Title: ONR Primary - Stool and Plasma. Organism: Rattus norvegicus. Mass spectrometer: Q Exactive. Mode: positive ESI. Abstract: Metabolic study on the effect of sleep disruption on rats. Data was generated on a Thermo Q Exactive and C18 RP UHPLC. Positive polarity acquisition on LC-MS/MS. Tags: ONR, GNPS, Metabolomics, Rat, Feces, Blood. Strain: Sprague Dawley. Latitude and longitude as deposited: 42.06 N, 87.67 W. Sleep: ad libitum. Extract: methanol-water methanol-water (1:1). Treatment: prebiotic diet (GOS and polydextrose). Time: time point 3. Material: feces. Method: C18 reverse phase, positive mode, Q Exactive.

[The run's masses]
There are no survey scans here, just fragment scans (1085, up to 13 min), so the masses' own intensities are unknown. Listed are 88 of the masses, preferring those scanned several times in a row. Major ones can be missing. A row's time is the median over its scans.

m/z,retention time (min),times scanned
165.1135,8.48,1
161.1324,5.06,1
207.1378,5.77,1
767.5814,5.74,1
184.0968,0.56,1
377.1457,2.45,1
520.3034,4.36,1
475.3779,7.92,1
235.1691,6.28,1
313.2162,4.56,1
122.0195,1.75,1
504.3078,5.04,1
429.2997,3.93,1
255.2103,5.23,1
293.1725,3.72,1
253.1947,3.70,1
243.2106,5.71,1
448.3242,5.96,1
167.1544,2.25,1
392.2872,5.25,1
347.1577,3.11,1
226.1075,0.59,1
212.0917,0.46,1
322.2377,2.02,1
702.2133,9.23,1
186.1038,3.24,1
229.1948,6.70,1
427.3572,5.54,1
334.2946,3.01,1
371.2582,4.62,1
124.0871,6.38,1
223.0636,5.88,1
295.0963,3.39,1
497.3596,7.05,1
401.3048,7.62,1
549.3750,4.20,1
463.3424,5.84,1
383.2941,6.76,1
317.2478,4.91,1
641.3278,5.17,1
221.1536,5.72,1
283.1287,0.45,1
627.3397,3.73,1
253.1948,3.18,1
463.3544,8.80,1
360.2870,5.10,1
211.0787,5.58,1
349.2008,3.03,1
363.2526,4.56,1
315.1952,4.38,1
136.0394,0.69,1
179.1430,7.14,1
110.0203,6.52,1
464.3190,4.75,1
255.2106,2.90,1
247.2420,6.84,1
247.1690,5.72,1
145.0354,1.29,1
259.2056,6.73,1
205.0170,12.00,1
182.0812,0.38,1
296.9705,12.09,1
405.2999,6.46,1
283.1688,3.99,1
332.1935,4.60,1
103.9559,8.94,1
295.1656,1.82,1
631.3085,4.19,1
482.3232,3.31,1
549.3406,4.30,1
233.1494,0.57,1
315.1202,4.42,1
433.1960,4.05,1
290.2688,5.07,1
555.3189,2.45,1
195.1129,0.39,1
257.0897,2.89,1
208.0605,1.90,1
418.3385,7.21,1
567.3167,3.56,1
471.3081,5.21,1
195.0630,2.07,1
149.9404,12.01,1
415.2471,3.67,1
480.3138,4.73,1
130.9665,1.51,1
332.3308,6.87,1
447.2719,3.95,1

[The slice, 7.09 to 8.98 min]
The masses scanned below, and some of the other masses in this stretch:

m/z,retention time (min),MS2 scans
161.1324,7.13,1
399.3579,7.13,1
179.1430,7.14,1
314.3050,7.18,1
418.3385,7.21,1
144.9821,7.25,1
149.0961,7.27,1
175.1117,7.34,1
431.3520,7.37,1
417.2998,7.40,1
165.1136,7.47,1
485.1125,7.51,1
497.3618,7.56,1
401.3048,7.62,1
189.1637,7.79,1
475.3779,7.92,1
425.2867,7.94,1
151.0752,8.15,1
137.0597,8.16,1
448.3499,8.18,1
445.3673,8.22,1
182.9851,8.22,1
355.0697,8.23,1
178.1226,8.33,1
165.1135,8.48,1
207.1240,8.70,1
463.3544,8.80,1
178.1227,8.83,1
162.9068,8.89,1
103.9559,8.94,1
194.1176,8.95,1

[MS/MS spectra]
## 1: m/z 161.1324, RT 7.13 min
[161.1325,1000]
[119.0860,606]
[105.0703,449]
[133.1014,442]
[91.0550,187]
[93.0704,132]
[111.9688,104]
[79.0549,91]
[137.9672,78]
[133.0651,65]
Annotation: Composition C12H17+; not identified further. (p = 1.00).
Candidates for C12H18O [M+H-H2O]+, with the chance of each: 11% CC1(C)C2CC=C(C3(O)CC3)C1C2; 8% 2-ethenyl-6-ethylidenebicyclo[2.2.2]octan-2-ol, C=CC1(O)CC2CCC1C(=CC)C2; 81% none of these
Peak formulas, by exact mass: 161.1325: precursor; 133.1014: C10H13+ loss of C2H4; 119.0860: C9H11+ loss of C3H6; 105.0703: C8H9+ loss of C4H8; 93.0704: C7H9+ loss of C5H8; 91.0550: C7H7+ loss of C5H10; 79.0549: C6H7+ loss of C6H10

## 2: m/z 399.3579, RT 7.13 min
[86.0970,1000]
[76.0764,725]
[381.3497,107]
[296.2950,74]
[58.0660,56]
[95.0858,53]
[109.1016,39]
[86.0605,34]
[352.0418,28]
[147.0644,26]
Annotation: Ion C23H47N2O3+, likely [M+H]+ of C23H46N2O3; structure open. (p = 0.92).
Peak formulas, by exact mass: 296.2950: C19H38NO+ loss of C4H9NO2; 95.0858: C7H11+; 86.0970: C5H12N+; 76.0764: C3H10NO+; 58.0660: C3H8N+

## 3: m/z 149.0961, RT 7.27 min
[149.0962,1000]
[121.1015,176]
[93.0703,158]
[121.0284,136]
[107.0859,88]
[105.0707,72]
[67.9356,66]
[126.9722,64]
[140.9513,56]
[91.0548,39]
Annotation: Composition C10H13O+; not identified further. (p = 1.00).
Peak formulas, by exact mass: 149.0962: precursor; 121.1015: C9H13+ loss of CO; 107.0859: C8H11+ loss of C2H2O; 105.0707: C8H9+ loss of C2H4O; 93.0703: C7H9+ loss of C3H4O; 91.0548: C7H7+ loss of C3H6O

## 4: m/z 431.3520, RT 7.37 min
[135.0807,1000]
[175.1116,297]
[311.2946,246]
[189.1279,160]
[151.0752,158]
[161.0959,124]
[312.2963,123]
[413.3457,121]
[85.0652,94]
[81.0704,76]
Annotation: Composition C28H47O3+; not identified further. (p = 0.99).
Candidates for C28H46O3 [M+H]+, with the chance of each: 14% Cc1ccc2c(c1C)OC(C)(CCCC(C)CCCC(C)CCCC(C)C(=O)O)CC2 (in silico); 86% none of these
Peak formulas, by exact mass: 311.2946: C20H39O2+ loss of C8H8O; 189.1279: C13H17O+; 175.1116: C12H15O+; 161.0959: C11H13O+; 151.0752: C9H11O2+; 135.0807: C9H11O+; 85.0652: C5H9O+; 81.0704: C6H9+

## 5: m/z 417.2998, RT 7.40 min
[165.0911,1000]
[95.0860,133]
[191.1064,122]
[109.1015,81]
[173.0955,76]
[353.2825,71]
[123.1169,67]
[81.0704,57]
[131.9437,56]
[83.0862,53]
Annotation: Ion C26H41O4+, likely [M+H]+ of C26H40O4; structure open. (p = 0.83).
Peak formulas, by exact mass: 191.1064: C12H15O2+; 173.0955: C12H13O+; 165.0911: C10H13O2+; 123.1169: C9H15+; 109.1015: C8H13+; 95.0860: C7H11+; 83.0862: C6H11+; 81.0704: C6H9+

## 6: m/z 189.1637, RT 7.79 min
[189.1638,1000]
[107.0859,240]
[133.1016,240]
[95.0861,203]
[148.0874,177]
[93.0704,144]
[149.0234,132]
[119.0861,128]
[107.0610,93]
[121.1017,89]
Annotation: Composition C14H21+; not identified further. (p = 1.00).
Peak formulas, by exact mass: 189.1638: precursor; 133.1016: C10H13+ loss of C4H8; 121.1017: C9H13+ loss of C5H8; 119.0861: C9H11+ loss of C5H10; 107.0859: C8H11+ loss of C6H10; 95.0861: C7H11+ loss of C7H10; 93.0704: C7H9+ loss of C7H12

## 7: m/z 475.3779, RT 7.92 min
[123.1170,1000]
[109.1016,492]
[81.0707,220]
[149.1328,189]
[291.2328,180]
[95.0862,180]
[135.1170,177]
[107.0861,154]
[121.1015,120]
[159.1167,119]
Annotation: Composition C30H51O4+; not identified further. (p = 0.98).
Peak formulas, by exact mass: 291.2328: C19H31O2+ loss of C11H20O2; 159.1167: C12H15+; 149.1328: C11H17+; 135.1170: C10H15+; 123.1170: C9H15+; 121.1015: C9H13+; 109.1016: C8H13+; 107.0861: C8H11+; 95.0862: C7H11+; 81.0707: C6H9+

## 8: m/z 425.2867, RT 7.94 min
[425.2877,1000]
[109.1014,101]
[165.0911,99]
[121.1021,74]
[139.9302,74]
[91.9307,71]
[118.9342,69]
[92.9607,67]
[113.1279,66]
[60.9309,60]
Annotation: Tentatively Span 40, CCCCCCCCCCCCCCCC(=O)OCC(O)C1OCC(O)C1O or a related isomer (C22H42O6, [M+Na]+).

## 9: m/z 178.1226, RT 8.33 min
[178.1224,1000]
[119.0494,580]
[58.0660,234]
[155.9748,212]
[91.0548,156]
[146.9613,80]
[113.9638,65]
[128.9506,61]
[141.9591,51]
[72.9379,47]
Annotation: Composition C11H16NO+; not identified further. (p = 1.00).
Candidates for C11H16NO [M]+, with the chance of each: 28% (2-formylphenyl)methyl-trimethylazanium, C[N+](C)(C)Cc1ccccc1C=O; 17% trimethyl(phenacyl)azanium, C[N+](C)(C)CC(=O)c1ccccc1; 11% (3-formylphenyl)methyl-trimethylazanium, C[N+](C)(C)Cc1cccc(C=O)c1; 7% (4-formylphenyl)methyl-trimethylazanium, C[N+](C)(C)Cc1ccc(C=O)cc1; 37% none of these
Peak formulas, by exact mass: 178.1224: precursor; 119.0494: C8H7O+ loss of C3H9N; 91.0548: C7H7+ loss of C4H9NO; 58.0660: C3H8N+ loss of C8H8O

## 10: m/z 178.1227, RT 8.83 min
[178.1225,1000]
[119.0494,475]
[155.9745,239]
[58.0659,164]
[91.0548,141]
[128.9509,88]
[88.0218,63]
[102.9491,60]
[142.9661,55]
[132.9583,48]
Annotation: Composition C11H16NO+; not identified further. (p = 1.00).
Candidates for C11H16NO [M]+, with the chance of each: 23% trimethyl(phenacyl)azanium, C[N+](C)(C)CC(=O)c1ccccc1; 18% (3-formylphenyl)methyl-trimethylazanium, C[N+](C)(C)Cc1cccc(C=O)c1; 17% (2-formylphenyl)methyl-trimethylazanium, C[N+](C)(C)Cc1ccccc1C=O; 4% (4-formylphenyl)methyl-trimethylazanium, C[N+](C)(C)Cc1ccc(C=O)cc1; 38% none of these
Peak formulas, by exact mass: 178.1225: precursor; 119.0494: C8H7O+ loss of C3H9N; 91.0548: C7H7+ loss of C4H9NO; 58.0659: C3H8N+ loss of C8H8O

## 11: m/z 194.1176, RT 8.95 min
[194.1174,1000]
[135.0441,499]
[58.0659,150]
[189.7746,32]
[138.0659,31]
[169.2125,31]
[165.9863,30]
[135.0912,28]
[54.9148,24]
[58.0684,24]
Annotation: Ion C11H16NO2+, likely [M+H]+ of C11H15NO2; structure open. (p = 0.94).
Candidates for C11H15NO2 [M+H]+, with the chance of each: 17% pentyl pyridine-4-carboxylate, CCCCCOC(=O)c1ccncc1; 83% none of these
Peak formulas, by exact mass: 194.1174: precursor; 135.0441: C8H7O2+ loss of C3H9N; 58.0659: C3H8N+ loss of C8H8O2

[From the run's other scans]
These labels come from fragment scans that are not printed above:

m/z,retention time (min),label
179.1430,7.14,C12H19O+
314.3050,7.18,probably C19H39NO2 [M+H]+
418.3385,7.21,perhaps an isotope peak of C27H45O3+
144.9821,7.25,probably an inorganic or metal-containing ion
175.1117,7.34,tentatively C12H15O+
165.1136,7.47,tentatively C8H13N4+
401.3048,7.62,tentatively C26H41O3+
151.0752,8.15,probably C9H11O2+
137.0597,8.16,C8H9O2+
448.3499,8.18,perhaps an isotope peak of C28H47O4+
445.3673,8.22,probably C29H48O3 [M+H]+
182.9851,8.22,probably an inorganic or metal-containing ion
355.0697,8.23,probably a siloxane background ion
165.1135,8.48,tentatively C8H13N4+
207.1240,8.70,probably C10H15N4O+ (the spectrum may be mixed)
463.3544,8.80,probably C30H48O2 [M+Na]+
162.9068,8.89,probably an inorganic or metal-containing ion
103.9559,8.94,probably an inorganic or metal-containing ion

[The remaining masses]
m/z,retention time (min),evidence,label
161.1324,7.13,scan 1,C12H17+
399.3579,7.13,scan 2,probably C23H46N2O3 [M+H]+
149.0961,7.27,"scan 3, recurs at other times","C10H13O+ (perhaps background, or a peak's tail)"
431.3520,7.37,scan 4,C28H47O3+
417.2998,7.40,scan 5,probably C26H40O4 [M+H]+
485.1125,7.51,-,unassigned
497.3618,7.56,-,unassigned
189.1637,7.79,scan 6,C14H21+
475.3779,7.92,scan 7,C30H51O4+
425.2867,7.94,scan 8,"tentatively Span 40 or an isomer, C22H42O6 [M+Na]+, usually a lab contaminant"
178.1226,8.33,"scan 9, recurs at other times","C11H16NO+ (perhaps background, or a peak's tail)"
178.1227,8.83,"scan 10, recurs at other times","C11H16NO+ (perhaps background, or a peak's tail)"
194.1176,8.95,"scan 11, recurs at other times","probably C11H15NO2 [M+H]+ (perhaps background, or a peak's tail)"